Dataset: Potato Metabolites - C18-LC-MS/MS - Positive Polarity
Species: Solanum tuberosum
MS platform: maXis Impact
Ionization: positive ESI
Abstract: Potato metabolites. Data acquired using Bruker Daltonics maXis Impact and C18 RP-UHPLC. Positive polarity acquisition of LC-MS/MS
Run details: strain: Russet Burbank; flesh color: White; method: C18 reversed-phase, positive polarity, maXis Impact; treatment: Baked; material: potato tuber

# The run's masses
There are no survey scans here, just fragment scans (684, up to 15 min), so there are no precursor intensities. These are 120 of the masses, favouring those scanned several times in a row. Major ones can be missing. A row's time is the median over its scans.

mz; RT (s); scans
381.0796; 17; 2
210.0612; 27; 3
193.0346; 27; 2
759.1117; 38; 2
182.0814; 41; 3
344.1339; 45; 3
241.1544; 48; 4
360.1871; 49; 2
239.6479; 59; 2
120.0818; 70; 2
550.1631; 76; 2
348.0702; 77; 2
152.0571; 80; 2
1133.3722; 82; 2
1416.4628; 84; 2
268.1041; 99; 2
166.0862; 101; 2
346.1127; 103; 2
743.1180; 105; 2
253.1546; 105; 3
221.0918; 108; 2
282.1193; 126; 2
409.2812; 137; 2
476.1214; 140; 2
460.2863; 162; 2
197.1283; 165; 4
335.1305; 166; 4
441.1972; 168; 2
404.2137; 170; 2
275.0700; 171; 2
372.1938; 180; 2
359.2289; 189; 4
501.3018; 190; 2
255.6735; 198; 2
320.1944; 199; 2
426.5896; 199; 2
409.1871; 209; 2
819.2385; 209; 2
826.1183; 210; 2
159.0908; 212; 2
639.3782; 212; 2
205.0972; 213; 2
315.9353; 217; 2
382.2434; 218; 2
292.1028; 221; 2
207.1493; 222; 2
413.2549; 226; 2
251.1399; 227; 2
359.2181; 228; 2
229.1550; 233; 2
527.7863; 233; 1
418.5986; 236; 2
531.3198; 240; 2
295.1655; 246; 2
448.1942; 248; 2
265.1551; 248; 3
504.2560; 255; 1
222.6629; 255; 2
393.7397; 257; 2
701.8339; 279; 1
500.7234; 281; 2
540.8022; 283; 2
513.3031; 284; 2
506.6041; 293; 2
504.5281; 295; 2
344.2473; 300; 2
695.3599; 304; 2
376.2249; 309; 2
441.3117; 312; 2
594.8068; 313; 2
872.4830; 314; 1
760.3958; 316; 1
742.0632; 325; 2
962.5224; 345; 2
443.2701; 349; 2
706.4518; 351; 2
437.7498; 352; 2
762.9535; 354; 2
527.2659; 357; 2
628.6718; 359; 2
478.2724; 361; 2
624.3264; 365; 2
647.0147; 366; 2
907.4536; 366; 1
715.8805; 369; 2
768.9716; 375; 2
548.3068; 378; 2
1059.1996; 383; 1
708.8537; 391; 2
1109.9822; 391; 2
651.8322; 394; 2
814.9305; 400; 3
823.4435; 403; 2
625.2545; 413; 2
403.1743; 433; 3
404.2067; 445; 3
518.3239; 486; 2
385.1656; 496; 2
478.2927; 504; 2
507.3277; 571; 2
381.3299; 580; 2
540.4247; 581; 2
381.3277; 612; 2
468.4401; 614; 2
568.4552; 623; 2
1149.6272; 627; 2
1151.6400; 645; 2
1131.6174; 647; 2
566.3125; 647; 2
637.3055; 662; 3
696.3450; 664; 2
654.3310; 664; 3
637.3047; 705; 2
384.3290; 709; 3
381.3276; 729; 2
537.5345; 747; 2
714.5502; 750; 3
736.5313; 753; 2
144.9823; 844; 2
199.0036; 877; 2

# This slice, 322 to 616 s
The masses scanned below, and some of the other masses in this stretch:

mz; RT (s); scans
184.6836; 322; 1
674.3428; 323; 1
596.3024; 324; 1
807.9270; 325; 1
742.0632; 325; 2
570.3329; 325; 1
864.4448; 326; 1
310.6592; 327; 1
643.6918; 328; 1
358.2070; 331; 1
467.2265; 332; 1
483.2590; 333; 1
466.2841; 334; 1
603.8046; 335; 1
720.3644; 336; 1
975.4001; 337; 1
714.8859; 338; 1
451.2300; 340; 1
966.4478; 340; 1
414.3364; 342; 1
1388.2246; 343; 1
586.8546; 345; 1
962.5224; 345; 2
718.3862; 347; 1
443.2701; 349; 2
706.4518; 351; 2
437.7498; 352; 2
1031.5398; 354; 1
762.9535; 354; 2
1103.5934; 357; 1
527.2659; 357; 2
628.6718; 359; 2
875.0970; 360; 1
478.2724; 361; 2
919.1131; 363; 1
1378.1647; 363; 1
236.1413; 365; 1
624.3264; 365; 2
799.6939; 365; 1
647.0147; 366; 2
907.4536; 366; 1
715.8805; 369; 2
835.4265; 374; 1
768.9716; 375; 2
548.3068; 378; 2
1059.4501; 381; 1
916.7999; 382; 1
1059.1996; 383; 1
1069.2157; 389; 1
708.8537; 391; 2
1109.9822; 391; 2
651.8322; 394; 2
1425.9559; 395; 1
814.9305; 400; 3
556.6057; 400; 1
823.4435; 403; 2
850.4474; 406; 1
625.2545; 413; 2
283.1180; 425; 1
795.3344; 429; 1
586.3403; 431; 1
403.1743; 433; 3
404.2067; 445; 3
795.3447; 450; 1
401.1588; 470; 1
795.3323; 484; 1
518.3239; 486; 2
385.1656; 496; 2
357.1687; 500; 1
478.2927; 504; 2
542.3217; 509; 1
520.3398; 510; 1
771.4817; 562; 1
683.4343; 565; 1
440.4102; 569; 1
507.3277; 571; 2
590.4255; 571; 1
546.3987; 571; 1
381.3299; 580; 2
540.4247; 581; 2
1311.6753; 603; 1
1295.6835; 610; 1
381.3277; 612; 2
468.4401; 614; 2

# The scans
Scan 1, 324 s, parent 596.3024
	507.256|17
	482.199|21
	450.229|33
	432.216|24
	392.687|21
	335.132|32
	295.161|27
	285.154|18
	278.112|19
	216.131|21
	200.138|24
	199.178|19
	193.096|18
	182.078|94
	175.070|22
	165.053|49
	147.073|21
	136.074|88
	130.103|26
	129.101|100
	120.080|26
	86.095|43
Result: No formula scored well. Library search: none.

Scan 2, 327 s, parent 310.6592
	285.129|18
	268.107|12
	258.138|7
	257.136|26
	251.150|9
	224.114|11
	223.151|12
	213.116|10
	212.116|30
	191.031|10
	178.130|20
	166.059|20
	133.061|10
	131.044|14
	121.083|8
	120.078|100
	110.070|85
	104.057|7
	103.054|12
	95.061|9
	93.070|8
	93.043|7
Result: Small ions: 103.054 C8H7+, 95.061 C5H7N2+, 93.070 C7H9+. No formula scored well. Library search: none.

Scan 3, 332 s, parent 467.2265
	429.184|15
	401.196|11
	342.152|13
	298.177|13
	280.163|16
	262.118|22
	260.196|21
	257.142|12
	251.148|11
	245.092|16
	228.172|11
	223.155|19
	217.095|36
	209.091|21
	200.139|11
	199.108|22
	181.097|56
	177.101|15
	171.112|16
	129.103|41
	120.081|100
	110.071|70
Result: No formula scored well. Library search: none.

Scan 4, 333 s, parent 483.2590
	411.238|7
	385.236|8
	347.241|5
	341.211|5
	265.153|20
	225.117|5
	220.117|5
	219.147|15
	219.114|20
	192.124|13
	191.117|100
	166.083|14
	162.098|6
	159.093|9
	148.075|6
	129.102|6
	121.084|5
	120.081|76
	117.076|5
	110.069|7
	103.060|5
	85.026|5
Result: C26H35N4O5+; most likely C26H34N4O5 as [M+H]+. No structure assigned. Confidence 0.93.
Candidates for C26H34N4O5 [M+H]+, with the chance of each:
- 0.12 CC(N)C(=O)NC(Cc1ccccc1)C(=O)NC(C(=O)NC(Cc1ccccc1)C(=O)O)C(C)C (in silico)
- 0.06 CC(NC(=O)C(N)Cc1ccccc1)C(=O)NC(C(=O)NC(Cc1ccccc1)C(=O)O)C(C)C (in silico)
- 0.82 none of these
Assigned peaks:
- 166.083 C4H12N3O4+
- 191.117 C11H15N2O+
- 192.124 C11H16N2O+•
- 219.114 C12H15N2O2+
- 265.153 C14H21N2O3+
- 341.211 C22H29O3+
- 385.236 C24H33O4+ (C2H2N4O lost)
- 411.238 C23H31N4O3+ (C3H4O2 lost)

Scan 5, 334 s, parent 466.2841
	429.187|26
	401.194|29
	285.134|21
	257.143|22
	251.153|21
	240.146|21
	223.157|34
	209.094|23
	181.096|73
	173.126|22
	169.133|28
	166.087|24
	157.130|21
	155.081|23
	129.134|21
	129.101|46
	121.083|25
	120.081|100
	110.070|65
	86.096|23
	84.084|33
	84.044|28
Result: Small ions: 86.096 C5H12N+, 84.044 C4H6NO+. Often a marker: 86.096 (leucine or isoleucine immonium), 84.044 (glutamate or glutamine fragment); isomers are possible. No formula scored well. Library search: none.

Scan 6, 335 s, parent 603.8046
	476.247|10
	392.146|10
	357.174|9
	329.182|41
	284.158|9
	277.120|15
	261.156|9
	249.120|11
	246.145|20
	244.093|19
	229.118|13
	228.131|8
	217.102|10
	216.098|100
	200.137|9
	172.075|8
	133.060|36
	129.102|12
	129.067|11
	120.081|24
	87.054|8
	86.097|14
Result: Small ions: 86.097 C5H12N+. No formula scored well. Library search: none.

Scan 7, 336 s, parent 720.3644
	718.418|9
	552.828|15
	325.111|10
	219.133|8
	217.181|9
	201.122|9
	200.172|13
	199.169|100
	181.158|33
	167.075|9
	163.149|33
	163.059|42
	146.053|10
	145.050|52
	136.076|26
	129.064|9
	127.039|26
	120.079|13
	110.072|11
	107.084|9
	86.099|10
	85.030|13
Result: The ion is C30H58NO18+. Confidence 0.98.
Assigned peaks:
- 127.039 C6H7O3+
- 145.050 C6H9O4+
- 163.059 C6H11O5+
- 163.149 C12H19+
- 181.158 C12H21O+
- 199.169 C12H23O2+
- 217.181 C12H25O3+

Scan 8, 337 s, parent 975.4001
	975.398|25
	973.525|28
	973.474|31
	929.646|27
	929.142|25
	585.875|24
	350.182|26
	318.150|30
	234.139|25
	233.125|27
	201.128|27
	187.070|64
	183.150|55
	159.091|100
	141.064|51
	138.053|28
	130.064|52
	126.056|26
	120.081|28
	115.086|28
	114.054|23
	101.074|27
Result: Small ions: 159.091 C10H11N2+, 115.086 C5H11N2O+. Often a marker: 159.091 (tryptophan immonium); isomers are possible. No formula scored well. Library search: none.

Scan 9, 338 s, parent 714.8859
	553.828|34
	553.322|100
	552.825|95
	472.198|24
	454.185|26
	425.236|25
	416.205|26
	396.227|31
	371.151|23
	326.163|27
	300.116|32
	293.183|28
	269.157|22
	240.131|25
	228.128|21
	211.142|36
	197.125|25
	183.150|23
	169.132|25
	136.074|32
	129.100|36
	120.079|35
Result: No formula scored well. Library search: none.

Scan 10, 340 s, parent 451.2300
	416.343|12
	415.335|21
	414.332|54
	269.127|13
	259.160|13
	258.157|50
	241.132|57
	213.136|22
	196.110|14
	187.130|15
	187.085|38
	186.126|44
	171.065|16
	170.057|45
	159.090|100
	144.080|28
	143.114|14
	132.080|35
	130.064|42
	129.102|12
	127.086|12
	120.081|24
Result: [M+H]+ of C25H30N4O4; a weak lead is CC(C)C(NC(=O)C(N)Cc1c[nH]c2ccccc12)C(=O)NC(Cc1ccccc1)C(=O)O or something close to it. Confidence 0.65.
Assigned peaks:
- 127.086 C6H11N2O+
- 132.080 C9H10N+
- 144.080 C10H10N+
- 170.057 C6H8N3O3+
- 186.126 C13H16N+
- 187.085 C11H11N2O+
- 196.110 C11H16O3+•
- 241.132 C15H17N2O+
- 269.127 C16H17N2O2+

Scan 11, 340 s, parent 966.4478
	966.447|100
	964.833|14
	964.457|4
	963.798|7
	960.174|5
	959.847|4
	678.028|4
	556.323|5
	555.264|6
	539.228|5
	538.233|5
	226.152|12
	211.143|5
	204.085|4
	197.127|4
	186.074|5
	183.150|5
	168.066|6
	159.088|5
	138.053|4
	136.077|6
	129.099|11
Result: Small ions: 168.066 C8H10NO3+. No formula scored well. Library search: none.

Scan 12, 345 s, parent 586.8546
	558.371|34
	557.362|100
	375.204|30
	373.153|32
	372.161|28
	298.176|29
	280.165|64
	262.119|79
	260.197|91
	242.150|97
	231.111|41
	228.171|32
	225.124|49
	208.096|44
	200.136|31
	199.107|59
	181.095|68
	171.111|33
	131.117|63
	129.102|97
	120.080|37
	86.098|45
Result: No formula scored well. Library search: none.

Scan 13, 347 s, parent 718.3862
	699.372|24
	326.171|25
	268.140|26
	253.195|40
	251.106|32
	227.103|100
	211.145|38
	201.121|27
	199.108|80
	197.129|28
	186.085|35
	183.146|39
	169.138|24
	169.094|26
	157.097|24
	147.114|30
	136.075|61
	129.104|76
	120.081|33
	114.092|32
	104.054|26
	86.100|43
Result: No formula scored well. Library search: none.

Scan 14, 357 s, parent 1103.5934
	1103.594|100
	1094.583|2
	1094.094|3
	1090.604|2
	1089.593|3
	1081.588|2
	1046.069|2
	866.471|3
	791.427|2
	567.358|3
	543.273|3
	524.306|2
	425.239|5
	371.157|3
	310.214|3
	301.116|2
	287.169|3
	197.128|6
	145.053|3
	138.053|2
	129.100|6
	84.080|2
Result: Small ions: 84.080 C5H10N+. Often a marker: 84.080 (lysine or pipecolate immonium); isomers are possible. No formula scored well. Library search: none.

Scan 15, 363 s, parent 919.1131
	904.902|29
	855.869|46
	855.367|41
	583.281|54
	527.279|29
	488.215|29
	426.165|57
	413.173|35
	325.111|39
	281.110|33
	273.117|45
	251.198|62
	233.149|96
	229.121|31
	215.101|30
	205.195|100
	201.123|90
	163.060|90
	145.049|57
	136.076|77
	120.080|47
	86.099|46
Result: Small ions: 136.076 C8H10NO+. Often a marker: 136.076 (tyrosine immonium); isomers are possible. No formula scored well. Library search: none.

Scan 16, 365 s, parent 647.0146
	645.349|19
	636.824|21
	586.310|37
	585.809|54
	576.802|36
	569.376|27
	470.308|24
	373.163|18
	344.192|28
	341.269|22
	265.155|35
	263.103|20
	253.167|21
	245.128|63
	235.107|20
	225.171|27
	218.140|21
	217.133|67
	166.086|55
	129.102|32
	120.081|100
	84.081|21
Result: Small ions: 84.081 C5H10N+. Often a marker: 84.081 (lysine or pipecolate immonium); isomers are possible. No formula scored well. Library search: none.

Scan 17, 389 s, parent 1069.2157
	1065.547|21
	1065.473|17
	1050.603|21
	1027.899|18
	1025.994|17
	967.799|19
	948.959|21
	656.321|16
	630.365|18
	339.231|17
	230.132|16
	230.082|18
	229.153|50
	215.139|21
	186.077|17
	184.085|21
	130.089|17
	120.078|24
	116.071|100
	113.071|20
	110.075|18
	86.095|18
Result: Small ions: 116.071 C5H10NO2+, 113.071 C5H9N2O+, 86.095 C5H12N+. Often a marker: 86.095 (leucine or isoleucine immonium); isomers are possible. No formula scored well. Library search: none.

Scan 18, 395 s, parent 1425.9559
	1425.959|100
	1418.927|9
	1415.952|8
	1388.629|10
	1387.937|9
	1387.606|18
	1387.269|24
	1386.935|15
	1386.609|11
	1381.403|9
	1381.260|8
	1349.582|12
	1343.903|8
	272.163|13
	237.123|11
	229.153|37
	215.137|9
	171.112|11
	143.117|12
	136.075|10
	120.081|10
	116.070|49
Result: Small ions: 116.070 C5H10NO2+. No formula scored well. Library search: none.

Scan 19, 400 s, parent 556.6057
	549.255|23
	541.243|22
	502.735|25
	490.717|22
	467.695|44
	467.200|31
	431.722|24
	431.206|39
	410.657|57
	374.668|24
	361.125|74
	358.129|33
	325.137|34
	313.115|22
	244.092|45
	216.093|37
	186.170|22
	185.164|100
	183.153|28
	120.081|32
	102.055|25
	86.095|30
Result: Small ions: 102.055 C4H8NO2+. No formula scored well. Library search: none.

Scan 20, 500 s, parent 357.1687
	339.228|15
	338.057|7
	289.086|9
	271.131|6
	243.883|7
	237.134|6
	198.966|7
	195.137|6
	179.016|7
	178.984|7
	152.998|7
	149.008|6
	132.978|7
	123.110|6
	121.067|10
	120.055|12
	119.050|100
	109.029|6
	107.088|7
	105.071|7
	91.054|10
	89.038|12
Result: Best ion formula, uncertain: C21H25O5+. Confidence 0.55.
Assigned peaks:
- 89.038 C7H5+
- 91.054 C7H7+
- 109.029 C6H5O2+
- 119.050 C8H7O+
- 195.137 C12H19O2+
- 271.131 C17H19O3+ (C4H6O2 lost)

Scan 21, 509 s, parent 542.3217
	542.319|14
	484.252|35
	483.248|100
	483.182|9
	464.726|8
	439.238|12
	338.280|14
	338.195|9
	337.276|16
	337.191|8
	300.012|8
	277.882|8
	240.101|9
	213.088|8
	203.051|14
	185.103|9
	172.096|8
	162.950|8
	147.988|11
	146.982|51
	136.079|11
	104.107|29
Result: Likely the lipid LPC 18:2 (C26H50NO7P, [M+Na]+). Another ion of the same compound would help confirm this. Confidence 0.83.
Assigned peaks:
- 104.107 C5H14NO+
- 146.982 C2H5NaO4P+
- 172.096 C8H14NO3+
- 337.191 C17H31NaO3P+
- 483.248 C23H41NaO7P+ (C3H9N lost)
- 542.319 precursor

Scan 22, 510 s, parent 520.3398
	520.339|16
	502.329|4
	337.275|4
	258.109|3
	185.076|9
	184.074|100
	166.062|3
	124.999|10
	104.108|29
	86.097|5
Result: Appears at about the same time as scan 21, and the two masses fit one molecule, C26H50NO7P, as [M+Na]+ there and [M+H]+ here. Fragments are those of a lysophosphatidylcholine. Mass fits LPC 18:2, C26H50NO7P, as [M+H]+.
Assigned peaks:
- 86.097 C5H12N+
- 104.108 C5H14NO+
- 124.999 C2H6O4P+
- 184.074 C5H15NO4P+
- 502.329 C26H49NO6P+ (H2O lost)
- 520.339 precursor

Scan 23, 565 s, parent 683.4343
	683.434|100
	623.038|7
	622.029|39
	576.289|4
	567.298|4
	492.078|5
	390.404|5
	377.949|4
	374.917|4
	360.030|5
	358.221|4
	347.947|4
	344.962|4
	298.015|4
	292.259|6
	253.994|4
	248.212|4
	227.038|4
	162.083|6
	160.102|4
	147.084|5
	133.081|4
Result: Best ion formula, uncertain: C35H64NaO11+. Another ion of the same compound would help confirm this.

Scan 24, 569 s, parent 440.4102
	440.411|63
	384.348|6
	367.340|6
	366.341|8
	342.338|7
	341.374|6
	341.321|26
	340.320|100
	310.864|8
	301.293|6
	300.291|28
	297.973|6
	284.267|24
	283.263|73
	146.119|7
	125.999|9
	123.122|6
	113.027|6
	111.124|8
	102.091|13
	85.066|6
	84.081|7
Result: C27H54NO3+; most likely C27H53NO3 as [M+H]+. No structure assigned. Confidence 0.91.
Candidates for C27H53NO3 [M+H]+, with the chance of each:
- 0.21 CCCCCCCCCCCCCCCC(=O)OCCN1C(C)(C)CC(O)CC1(C)C (in silico)
- 0.79 none of these
Assigned peaks:
- 84.081 C5H10N+
- 102.091 C5H12NO+
- 283.263 C18H35O2+
- 300.291 C18H38NO2+
- 340.320 C21H42NO2+
- 342.338 C21H44NO2+ (C6H10O lost)
- 384.348 C23H46NO3+ (C4H8 lost)
- 440.411 precursor

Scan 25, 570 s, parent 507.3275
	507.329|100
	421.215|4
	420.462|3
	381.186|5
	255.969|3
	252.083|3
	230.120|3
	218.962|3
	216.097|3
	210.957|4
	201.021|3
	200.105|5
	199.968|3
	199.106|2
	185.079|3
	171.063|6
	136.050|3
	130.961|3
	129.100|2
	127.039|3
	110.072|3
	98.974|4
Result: Best ion formula, uncertain: C27H48NaO7+. Another ion of the same compound would help confirm this.

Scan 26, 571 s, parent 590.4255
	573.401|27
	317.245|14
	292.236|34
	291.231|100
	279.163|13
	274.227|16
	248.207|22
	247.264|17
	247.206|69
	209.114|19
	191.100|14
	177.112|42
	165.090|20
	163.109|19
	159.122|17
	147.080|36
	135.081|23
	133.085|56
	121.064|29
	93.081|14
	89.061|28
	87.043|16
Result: [M+NH4]+ of C31H56O9; a weak lead is CCCCCCCCCc1ccc(OCCOCCOCCOCCOCCOCCOCCOCCO)cc1 or something close to it. Confidence 0.51.
Candidates for C31H56O9 [M+NH4]+, with the chance of each:
- 0.19 CCCCCCC(C)(C)c1ccc(OCCOCCOCCOCCOCCOCCOCCOCCO)cc1
- 0.19 CCCCCCCCCc1ccc(OCCOCCOCCOCCOCCOCCOCCOCCO)cc1
- 0.62 none of these
Assigned peaks:
- 87.043 C4H7O2+
- 121.064 C8H9O+
- 135.081 C9H11O+
- 147.080 C10H11O+
- 247.206 C17H27O+
- 274.227 C19H30O+•
- 279.163 C19H21NO+•
- 291.231 C19H31O2+
- 317.245 C21H33O2+
- 573.401 C31H57O9+ (NH3 lost)

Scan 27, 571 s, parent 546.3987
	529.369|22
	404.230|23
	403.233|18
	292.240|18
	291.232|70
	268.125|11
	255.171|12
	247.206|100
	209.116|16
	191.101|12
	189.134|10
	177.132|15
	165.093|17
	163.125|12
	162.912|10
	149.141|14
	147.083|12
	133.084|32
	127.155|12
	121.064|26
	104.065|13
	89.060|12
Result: Best ion formula, uncertain: C29H56NO8+. Confidence 0.80.
Assigned peaks:
- 121.064 C8H9O+
- 209.116 C12H17O3+
- 247.206 C17H27O+
- 291.232 C19H31O2+
- 292.240 C19H32O2+•
- 403.233 C20H35O8+
- 404.230 C19H34NO8+

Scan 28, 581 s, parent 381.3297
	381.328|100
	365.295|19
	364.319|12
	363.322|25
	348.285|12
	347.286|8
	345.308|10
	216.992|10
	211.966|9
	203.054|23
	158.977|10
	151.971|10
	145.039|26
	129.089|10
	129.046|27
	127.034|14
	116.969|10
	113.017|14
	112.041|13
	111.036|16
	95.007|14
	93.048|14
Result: Precursor loses 2 H2O to 345.308. No formula scored well. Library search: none.

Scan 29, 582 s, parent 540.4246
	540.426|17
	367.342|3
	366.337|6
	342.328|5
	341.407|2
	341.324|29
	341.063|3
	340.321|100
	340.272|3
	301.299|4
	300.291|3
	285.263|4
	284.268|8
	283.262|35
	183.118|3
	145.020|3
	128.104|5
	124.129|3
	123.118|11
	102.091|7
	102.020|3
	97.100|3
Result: C31H58NO6+; most likely C31H57NO6 as [M+H]+. No structure assigned. Confidence 0.78.
Candidates for C31H57NO6 [M+H]+, with the chance of each:
- 0.23 CCCCCCCCCCCCCCCC(=O)OCCN1C(C)(C)CC(OC(=O)CCC(=O)O)CC1(C)C (in silico)
- 0.77 none of these
Assigned peaks:
- 102.091 C5H12NO+
- 283.262 C18H35O2+
- 340.321 C21H42NO2+
- 366.337 C23H44NO2+
- 540.426 precursor

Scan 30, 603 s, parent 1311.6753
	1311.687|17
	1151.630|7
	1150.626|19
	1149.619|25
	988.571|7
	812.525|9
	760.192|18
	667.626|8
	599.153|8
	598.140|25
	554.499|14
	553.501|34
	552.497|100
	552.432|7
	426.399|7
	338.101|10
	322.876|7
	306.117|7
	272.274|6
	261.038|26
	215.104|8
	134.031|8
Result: Precursor loses C6H10O5 to 1149.619. No formula scored well. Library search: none.

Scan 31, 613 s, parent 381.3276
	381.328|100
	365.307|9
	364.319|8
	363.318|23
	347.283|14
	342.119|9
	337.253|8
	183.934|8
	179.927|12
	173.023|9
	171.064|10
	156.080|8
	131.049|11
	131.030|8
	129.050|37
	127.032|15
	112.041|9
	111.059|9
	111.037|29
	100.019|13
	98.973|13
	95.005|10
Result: Precursor loses H2O to 363.318. No formula scored well. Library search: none.

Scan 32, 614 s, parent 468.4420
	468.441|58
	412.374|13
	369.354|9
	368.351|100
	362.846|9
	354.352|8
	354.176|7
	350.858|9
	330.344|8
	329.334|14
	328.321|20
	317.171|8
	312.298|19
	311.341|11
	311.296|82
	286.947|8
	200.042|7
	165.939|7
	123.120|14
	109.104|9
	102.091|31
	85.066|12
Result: The ion is C29H58NO3+. Confidence 0.91.
Candidates for C29H57NO3 [M+H]+, with the chance of each:
- 0.14 CCCCCCCCCCCCCCCCCC(=O)OCCN1C(C)(C)CC(O)CC1(C)C
- 0.86 none of these
Assigned peaks:
- 102.091 C5H12NO+
- 311.296 C20H39O2+
- 328.321 C20H42NO2+
- 368.351 C23H46NO2+
- 468.441 precursor

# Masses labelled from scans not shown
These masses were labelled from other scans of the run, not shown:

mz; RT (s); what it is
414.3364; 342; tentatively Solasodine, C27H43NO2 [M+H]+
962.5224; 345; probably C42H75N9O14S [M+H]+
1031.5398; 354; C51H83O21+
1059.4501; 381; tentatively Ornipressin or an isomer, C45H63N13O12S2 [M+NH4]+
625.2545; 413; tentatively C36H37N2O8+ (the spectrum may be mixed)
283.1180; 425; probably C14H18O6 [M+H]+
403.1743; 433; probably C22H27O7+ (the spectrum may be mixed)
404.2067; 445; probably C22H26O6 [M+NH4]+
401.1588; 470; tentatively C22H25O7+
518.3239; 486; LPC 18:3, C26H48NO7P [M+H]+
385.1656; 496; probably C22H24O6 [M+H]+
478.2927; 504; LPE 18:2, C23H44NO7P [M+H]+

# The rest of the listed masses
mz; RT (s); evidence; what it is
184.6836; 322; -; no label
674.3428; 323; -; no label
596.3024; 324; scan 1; no label
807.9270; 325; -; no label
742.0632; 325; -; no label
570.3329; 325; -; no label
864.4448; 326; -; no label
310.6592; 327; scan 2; no label
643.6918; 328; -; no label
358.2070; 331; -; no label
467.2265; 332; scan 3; no label
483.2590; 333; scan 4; probably C26H34N4O5 [M+H]+
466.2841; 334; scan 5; no label
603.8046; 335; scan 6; no label
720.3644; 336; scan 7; C30H58NO18+
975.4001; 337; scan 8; no label
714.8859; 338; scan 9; no label
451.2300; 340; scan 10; tentatively CC(C)C(NC(=O)C(N)Cc1c[nH]c2ccccc12)C(=O)NC(Cc1ccccc1)C(=O)O or an isomer, C25H30N4O4 [M+H]+
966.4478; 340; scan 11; no label
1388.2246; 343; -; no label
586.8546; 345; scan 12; no label
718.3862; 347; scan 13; no label
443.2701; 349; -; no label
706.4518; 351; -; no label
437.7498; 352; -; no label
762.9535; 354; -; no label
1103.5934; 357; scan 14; no label
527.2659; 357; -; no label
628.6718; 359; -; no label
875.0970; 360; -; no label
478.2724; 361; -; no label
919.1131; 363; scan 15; no label
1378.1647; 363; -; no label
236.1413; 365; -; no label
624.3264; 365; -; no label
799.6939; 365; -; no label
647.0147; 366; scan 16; no label
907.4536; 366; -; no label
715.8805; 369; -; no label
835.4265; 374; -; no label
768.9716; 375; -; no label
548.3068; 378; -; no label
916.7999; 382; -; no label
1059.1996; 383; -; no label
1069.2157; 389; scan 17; no label
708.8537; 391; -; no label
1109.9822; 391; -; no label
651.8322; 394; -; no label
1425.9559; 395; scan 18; no label
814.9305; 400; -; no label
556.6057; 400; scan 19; no label
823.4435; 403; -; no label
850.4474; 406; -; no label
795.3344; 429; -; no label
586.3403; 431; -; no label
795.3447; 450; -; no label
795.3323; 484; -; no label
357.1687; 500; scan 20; tentatively C21H25O5+
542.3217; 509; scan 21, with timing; probably [M+Na]+ of the molecule that gives 520.3398 (LPC 18:2)
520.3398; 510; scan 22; LPC 18:2, C26H50NO7P [M+H]+
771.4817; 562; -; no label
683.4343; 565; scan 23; tentatively C35H64NaO11+
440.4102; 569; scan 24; probably C27H53NO3 [M+H]+
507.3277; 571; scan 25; tentatively C27H48NaO7+
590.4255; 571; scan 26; tentatively CCCCCCCCCc1ccc(OCCOCCOCCOCCOCCOCCOCCOCCO)cc1 or an isomer, C31H56O9 [M+NH4]+, usually a lab contaminant
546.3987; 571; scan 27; tentatively C29H56NO8+
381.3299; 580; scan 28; no label
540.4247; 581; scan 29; probably C31H57NO6 [M+H]+
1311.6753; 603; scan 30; no label
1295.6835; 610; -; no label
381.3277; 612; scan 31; no label
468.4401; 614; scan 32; C29H58NO3+

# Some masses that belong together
- At 510 s, 2 masses probably come from one molecule, LPC 18:2 (C26H50NO7P): 520.3398 [M+H]+ and 542.3217 [M+Na]+.